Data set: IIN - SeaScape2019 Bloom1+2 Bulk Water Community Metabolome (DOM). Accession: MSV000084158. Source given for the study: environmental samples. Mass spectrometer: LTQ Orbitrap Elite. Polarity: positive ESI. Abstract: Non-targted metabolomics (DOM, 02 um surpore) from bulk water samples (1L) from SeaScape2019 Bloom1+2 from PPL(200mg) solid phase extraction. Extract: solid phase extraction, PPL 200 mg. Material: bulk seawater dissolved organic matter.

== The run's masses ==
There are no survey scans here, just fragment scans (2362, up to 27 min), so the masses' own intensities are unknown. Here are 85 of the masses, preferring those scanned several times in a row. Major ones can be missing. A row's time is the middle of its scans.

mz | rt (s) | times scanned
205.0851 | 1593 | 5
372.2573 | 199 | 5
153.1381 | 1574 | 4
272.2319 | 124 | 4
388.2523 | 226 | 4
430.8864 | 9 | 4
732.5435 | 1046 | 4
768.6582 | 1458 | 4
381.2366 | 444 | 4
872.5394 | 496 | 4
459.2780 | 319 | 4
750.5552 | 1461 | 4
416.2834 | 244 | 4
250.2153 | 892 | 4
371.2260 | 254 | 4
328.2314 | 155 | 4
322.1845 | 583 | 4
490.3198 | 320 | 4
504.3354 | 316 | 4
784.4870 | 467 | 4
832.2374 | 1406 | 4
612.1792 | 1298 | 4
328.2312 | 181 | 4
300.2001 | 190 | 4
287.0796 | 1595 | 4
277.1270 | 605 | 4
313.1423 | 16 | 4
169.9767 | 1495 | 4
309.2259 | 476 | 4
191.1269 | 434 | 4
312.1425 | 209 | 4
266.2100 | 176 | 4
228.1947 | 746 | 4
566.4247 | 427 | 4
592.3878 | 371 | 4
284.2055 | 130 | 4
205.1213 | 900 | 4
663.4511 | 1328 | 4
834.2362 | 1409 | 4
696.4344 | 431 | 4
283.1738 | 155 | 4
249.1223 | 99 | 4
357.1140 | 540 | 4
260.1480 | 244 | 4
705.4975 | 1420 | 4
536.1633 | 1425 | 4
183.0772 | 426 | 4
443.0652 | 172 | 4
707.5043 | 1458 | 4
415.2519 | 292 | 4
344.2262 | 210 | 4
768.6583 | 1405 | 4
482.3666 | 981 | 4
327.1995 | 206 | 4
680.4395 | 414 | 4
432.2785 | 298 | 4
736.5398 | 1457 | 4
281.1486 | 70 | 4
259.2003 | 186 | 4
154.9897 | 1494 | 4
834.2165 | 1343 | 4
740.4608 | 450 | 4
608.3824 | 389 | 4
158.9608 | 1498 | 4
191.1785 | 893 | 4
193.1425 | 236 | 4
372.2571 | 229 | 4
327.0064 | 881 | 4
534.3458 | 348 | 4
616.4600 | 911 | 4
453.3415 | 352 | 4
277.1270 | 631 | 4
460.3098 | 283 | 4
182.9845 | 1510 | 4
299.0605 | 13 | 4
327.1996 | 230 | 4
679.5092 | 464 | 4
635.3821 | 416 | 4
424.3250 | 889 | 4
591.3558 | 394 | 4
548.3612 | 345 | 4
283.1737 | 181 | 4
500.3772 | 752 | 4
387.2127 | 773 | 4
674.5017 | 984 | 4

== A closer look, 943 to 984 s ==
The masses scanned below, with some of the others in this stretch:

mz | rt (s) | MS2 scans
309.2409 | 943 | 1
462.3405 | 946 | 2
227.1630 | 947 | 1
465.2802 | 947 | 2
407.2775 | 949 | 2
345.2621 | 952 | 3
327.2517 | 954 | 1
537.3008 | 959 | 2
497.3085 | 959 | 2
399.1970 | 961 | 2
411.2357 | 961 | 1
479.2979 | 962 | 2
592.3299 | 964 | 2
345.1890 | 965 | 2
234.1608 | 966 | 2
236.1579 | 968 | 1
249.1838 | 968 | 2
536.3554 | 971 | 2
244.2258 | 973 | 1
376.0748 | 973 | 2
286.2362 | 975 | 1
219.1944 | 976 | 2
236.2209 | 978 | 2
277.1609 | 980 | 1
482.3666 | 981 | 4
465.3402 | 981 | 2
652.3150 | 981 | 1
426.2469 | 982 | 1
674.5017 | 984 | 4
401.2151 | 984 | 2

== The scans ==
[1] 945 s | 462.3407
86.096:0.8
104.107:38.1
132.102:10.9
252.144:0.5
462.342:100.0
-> Tentatively LDGCC 14:0, CCCCCCCCCCCCCC(=O)OCC(O)COC(OCC[N+](C)(C)C)C(=O)[O-] or a related isomer (C24H47NO7, [M+H]+). Estimated probability 0.51.
Peaks:
104.107 = C5H14NO+
132.102 = C6H14NO2+
462.342 = precursor

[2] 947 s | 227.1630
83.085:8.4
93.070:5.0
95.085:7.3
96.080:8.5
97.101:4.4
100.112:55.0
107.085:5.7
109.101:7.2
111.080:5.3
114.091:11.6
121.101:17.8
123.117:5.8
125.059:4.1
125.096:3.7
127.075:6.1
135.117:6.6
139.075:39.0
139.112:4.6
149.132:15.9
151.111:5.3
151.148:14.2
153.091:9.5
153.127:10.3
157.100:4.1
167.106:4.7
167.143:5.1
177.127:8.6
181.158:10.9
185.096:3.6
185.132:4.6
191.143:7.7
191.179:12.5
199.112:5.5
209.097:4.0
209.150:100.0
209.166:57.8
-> Likely formula C13H22O3 ([M+H]+, ion C13H23O3+).

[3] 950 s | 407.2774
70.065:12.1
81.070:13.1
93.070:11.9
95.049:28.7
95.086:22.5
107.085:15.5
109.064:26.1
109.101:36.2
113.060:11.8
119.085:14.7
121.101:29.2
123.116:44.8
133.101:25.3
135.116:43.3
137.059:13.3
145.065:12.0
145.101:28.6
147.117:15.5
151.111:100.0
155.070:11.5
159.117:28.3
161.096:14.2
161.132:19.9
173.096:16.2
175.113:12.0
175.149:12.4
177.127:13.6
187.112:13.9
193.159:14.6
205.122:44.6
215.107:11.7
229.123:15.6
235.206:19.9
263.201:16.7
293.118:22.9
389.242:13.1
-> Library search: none. No confident formula. Fragments with one fitting formula: 161.132 C12H17+, 159.117 C12H15+, 155.070 C8H11O3+, 151.111 C10H15O+, 145.101 C11H13+, 137.059 C8H9O2+, 135.116 C10H15+, 133.101 C10H13+, 123.116 C9H15+, 121.101 C9H13+, 119.085 C9H11+, 113.060 C6H9O2+, 109.101 C8H13+, 109.064 C7H9O+, 107.085 C8H11+, 95.086 C7H11+, 95.049 C6H7O+, 93.070 C7H9+, 81.070 C6H9+, 70.065 C4H8N+.

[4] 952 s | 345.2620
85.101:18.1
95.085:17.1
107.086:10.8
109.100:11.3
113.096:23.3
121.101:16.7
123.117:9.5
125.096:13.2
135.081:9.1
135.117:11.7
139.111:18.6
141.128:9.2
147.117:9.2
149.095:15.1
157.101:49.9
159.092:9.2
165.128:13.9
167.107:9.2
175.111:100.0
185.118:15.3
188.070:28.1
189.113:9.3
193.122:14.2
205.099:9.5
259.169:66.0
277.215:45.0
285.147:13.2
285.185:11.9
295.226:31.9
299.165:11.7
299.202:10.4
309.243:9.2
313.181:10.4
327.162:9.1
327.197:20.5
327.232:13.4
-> Tentative composition C19H37O5+. A better scan would help confirm this. Estimated probability 0.89.
Peaks:
85.101 = C6H13+
95.085 = C7H11+
107.086 = C8H11+
109.100 = C8H13+
113.096 = C7H13O+
121.101 = C9H13+
123.117 = C9H15+
125.096 = C8H13O+
135.081 = C9H11O+
135.117 = C10H15+
139.111 = C9H15O+
141.128 = C9H17O+
147.117 = C11H15+
149.095 = C10H13O+
157.101 = C12H13+
165.128 = C11H17O+
175.111 = C12H15O+
185.118 = C10H17O3+
277.215 = C18H29O2+
295.226 = C18H31O3+

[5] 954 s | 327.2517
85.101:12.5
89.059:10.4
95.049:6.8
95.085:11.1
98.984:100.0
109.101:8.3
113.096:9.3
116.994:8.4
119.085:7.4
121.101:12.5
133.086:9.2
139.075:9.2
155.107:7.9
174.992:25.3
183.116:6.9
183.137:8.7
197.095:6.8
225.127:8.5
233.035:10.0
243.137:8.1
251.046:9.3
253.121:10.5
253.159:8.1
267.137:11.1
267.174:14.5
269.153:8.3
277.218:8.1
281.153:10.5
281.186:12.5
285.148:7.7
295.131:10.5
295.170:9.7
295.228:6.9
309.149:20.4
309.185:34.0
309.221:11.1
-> Tentative composition C19H35O4+. This ion alone may not settle the call.

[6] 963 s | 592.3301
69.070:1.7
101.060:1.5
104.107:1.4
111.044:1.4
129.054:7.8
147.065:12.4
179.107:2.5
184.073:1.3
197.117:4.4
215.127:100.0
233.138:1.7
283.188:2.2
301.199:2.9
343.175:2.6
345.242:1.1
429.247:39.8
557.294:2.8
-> Likely formula C28H46O12 ([M+NH4]+, ion C28H50NO12+). Estimated probability 0.95.
Chance of each structure for C28H46O12 [M+NH4]+:
CC(C)(COC(=O)CCCCC(=O)O)COC(=O)CCCCC(=O)OCC(C)(C)COC(=O)CCCCC(=O)O (in silico), p=22%
none of these, p=78%
Peaks:
129.054 = C6H9O3+
147.065 = C6H11O4+
197.117 = C11H17O3+
215.127 = C11H19O4+
429.247 = C22H37O8+

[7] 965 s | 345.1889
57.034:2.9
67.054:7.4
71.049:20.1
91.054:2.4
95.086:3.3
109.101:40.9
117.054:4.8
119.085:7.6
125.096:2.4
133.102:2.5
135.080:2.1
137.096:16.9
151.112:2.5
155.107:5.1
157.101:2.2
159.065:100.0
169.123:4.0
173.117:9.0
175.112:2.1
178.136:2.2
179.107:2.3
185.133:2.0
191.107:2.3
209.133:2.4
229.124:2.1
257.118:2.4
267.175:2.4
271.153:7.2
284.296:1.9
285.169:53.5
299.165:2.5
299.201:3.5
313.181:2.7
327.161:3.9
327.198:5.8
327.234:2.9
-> Tentative composition C17H29O7+.
Peaks:
67.054 = C5H7+
71.049 = C4H7O+
109.101 = C8H13+
117.054 = C5H9O3+
119.085 = C9H11+
137.096 = C9H13O+
155.107 = C9H15O2+
159.065 = C7H11O4+
169.123 = C10H17O2+
173.117 = C9H17O3+
271.153 = C14H23O5+ (C3H6O2 lost)
285.169 = C15H25O5+ (C2H4O2 lost)

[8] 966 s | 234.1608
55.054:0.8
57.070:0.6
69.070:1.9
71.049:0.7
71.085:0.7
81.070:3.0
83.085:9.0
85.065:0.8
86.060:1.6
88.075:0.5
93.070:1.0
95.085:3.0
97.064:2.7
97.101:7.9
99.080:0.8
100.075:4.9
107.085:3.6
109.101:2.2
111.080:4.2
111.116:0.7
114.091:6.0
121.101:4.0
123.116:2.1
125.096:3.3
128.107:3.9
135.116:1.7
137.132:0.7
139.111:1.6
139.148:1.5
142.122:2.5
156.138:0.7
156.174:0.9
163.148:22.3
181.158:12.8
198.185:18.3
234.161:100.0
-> Tentative composition C12H25ClNO+. Estimated probability 0.79.
Peaks:
69.070 = C5H9+
81.070 = C6H9+
83.085 = C6H11+
86.060 = C4H8NO+
93.070 = C7H9+
95.085 = C7H11+
97.064 = C6H9O+
97.101 = C7H13+
100.075 = C5H10NO+
107.085 = C8H11+
109.101 = C8H13+
111.080 = C7H11O+
114.091 = C6H12NO+
121.101 = C9H13+
123.116 = C9H15+
125.096 = C8H13O+
128.107 = C7H14NO+
139.148 = C10H19+ (C2H6ClNO lost)
142.122 = C8H16NO+ (C4H9Cl lost)
156.174 = C10H22N+ (C2H3ClO lost)
198.185 = C12H24NO+ (HCl lost)
234.161 = precursor

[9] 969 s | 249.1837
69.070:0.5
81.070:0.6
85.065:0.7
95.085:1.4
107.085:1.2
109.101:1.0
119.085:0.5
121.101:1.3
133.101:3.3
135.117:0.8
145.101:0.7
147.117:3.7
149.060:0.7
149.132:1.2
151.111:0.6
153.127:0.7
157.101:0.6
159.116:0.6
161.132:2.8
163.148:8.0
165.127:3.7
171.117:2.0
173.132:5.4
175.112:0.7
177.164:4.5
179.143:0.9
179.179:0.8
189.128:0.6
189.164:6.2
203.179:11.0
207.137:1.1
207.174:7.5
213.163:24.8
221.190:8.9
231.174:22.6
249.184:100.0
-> Likely formula C16H24O2 ([M+H]+, ion C16H25O2+). Estimated probability 0.77.
Peaks:
95.085 = C7H11+
107.085 = C8H11+
109.101 = C8H13+
121.101 = C9H13+
133.101 = C10H13+
147.117 = C11H15+
149.132 = C11H17+
161.132 = C12H17+ (C4H8O2 lost)
163.148 = C12H19+ (C4H6O2 lost)
165.127 = C11H17O+ (C5H8O lost)
171.117 = C13H15+
173.132 = C13H17+ (C3H8O2 lost)
177.164 = C13H21+ (C3H4O2 lost)
189.164 = C14H21+ (C2H4O2 lost)
203.179 = C15H23+ (CH2O2 lost)
207.137 = C13H19O2+ (C3H6 lost)
207.174 = C14H23O+ (C2H2O lost)
213.163 = C16H21+ (2 H2O lost)
221.190 = C15H25O+ (CO lost)
231.174 = C16H23O+ (H2O lost)
249.184 = precursor

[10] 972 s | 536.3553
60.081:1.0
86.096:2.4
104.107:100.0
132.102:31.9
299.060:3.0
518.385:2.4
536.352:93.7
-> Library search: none. Candidate ion formulas, none certain: C30H50NO7+, score 0.65. If right, neutral C30H49NO7, [M+H]+. If C30H50NO7+: fragment formulas: 132.102 C6H14NO2+, 104.107 C5H14NO+.

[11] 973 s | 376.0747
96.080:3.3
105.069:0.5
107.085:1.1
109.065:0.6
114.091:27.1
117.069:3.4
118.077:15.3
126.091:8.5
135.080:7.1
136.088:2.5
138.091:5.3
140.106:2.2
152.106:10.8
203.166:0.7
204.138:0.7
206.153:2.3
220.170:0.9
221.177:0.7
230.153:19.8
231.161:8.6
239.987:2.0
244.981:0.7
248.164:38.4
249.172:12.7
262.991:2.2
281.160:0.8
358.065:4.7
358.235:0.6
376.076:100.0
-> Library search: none. No confident formula. Precursor loses H2O to 358.065. Fragments with one fitting formula: 152.106 C9H14NO+, 140.106 C8H14NO+, 138.091 C8H12NO+, 135.080 C9H11O+, 126.091 C7H12NO+, 117.069 C9H9+, 114.091 C6H12NO+, 96.080 C6H10N+.

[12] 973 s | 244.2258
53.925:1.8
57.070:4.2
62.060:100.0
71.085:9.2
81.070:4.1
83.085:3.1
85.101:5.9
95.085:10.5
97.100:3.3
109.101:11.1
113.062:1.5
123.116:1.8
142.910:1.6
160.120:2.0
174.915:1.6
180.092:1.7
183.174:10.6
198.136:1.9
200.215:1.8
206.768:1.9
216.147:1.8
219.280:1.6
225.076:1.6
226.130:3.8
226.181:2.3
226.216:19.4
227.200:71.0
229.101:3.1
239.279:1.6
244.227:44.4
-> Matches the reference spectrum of N-lauroylethanolamine. Formula C14H29NO2, ion [M+H]+, structure CCCCCCCCCCCC(=O)NCCO. Shorthand NAE 12:0. Chain isomers are possible. Belongs to Organonitrogen compounds.
Peaks:
57.070 = C4H9+
62.060 = C2H8NO+
71.085 = C5H11+
81.070 = C6H9+
83.085 = C6H11+
85.101 = C6H13+
95.085 = C7H11+
109.101 = C8H13+
123.116 = C9H15+
183.174 = C12H23O+ (C2H7NO lost)
226.216 = C14H28NO+ (H2O lost)
227.200 = C14H27O2+ (NH3 lost)
244.227 = precursor

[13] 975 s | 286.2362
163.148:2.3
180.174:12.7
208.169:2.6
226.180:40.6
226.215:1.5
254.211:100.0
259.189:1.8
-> Composition C16H32NO3+; not identified further. Estimated probability 0.92.
Chance of each structure for C16H31NO3 [M+H]+:
methyl 6-(nonylamino)-6-oxohexanoate, CCCCCCCCCNC(=O)CCCCC(=O)OC, p=12%
none of these, p=88%
Peaks:
180.174 = C12H22N+
226.180 = C13H24NO2+ (C3H8O lost)
254.211 = C15H28NO2+ (CH4O lost)

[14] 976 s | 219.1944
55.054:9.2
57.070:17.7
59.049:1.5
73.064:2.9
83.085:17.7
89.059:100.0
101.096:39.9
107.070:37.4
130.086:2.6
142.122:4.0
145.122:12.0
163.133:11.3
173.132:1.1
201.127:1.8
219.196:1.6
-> Composition C12H27O3+; not identified further. Estimated probability 1.00. Likely class: Organooxygen compounds.
Peaks:
55.054 = C4H7+
57.070 = C4H9+
83.085 = C6H11+
101.096 = C6H13O+
107.070 = C4H11O3+
145.122 = C8H17O2+ (C4H10O lost)
163.133 = C8H19O3+ (C4H8 lost)
219.196 = precursor

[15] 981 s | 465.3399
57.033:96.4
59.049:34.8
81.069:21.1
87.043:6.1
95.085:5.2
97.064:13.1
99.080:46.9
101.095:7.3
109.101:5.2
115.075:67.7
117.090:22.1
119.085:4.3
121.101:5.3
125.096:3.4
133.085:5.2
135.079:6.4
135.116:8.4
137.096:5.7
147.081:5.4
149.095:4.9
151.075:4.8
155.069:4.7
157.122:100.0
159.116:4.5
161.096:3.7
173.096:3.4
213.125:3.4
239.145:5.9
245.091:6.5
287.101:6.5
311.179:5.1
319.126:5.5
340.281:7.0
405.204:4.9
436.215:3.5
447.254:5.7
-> Likely formula C24H48O8 ([M+H]+, ion C24H49O8+). Estimated probability 0.85. Likely class: Organooxygen compounds.
Chance of each structure:
C=CCOCC(C)OCC(C)OCC(C)OCC(C)OCC(C)OCC(C)OCC(C)O as [M+H]+ (in silico), p=16%
PPG (8), CC(O)COC(C)COC(C)COC(C)COC(C)COC(C)COC(C)COC(C)CO as [M+H-H2O]+, p=10%
none of these, p=74%
Peaks:
57.033 = C3H5O+
59.049 = C3H7O+
81.069 = C6H9+
87.043 = C4H7O2+
95.085 = C7H11+
97.064 = C6H9O+
99.080 = C6H11O+
101.095 = C6H13O+
109.101 = C8H13+
115.075 = C6H11O2+
117.090 = C6H13O2+
119.085 = C9H11+
121.101 = C9H13+
133.085 = C6H13O3+
135.079 = C9H11O+
135.116 = C10H15+
137.096 = C9H13O+
147.081 = C10H11O+
149.095 = C10H13O+
151.075 = C9H11O2+
157.122 = C9H17O2+
159.116 = C12H15+

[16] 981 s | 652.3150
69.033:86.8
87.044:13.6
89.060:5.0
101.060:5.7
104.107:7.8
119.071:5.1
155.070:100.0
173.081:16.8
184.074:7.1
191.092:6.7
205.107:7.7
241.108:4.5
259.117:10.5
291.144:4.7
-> Likely formula C29H46O15 ([M+NH4]+, ion C29H50NO15+). Estimated probability 0.83. Likely class: Carboxylic acids and derivatives.
Chance of each structure for C29H46O15 [M+NH4]+:
COC(=O)CC(C)OC(=O)CC(C)OC(=O)CC(C)OC(=O)CC(C)OC(=O)CC(C)OC(=O)CC(C)OC(=O)CC(C)O (in silico), p=17%
none of these, p=83%
Peaks:
69.033 = C4H5O+
87.044 = C4H7O2+
89.060 = C4H9O2+
101.060 = C5H9O2+
119.071 = C5H11O3+
155.070 = C8H11O3+
173.081 = C8H13O4+
205.107 = C9H17O5+
259.117 = C12H19O6+

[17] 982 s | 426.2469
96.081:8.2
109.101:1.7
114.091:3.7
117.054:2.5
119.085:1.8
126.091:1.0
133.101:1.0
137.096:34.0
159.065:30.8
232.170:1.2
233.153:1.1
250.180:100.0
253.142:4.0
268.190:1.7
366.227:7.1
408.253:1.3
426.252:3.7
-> Tentative composition C22H36NO7+. Estimated probability 0.81.
Peaks:
96.081 = C6H10N+
137.096 = C9H13O+
159.065 = C7H11O4+
250.180 = C15H24NO2+
253.142 = C14H21O4+
366.227 = C20H32NO5+ (C2H4O2 lost)
426.252 = precursor

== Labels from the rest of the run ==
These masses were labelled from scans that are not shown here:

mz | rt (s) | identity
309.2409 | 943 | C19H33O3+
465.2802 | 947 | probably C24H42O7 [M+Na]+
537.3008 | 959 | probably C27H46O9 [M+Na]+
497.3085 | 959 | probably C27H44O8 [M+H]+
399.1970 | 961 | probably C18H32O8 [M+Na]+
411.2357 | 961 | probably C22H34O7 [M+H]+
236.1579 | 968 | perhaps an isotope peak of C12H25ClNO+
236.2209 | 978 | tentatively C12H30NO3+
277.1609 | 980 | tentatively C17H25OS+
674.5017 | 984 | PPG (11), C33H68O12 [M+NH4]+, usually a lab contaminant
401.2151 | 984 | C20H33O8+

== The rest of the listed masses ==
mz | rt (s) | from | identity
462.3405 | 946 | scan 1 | tentatively LDGCC 14:0 or an isomer, C24H47NO7 [M+H]+
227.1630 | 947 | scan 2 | probably C13H22O3 [M+H]+
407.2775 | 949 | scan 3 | not assigned
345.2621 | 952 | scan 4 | tentatively C19H37O5+
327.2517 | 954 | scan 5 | tentatively C19H35O4+
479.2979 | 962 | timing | probably [M+H-H2O]+ of the molecule that gives 497.3085 (C27H44O8)
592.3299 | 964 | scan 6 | probably C28H46O12 [M+NH4]+
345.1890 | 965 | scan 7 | tentatively C17H29O7+
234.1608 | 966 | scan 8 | tentatively C12H25ClNO+
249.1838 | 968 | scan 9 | probably C16H24O2 [M+H]+
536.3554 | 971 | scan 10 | not assigned
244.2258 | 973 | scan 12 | putatively N-lauroylethanolamine or an isomer, C14H29NO2 [M+H]+
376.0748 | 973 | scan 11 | not assigned
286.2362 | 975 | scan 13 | C16H32NO3+
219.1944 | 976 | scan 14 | C12H27O3+
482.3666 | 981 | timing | probably [M+NH4]+ of the molecule that gives 465.3402 (C24H48O8)
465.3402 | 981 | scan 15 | probably C24H48O8 [M+H]+
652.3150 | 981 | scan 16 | probably C29H46O15 [M+NH4]+
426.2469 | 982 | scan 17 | tentatively C22H36NO7+

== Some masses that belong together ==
- At 959 s, 2 masses probably come from one molecule, C27H44O8: 497.3085 [M+H]+ and 479.2979 [M+H-H2O]+.
- At 981 s, 2 masses probably come from one molecule, C24H48O8: 465.3402 [M+H]+ and 482.3666 [M+NH4]+.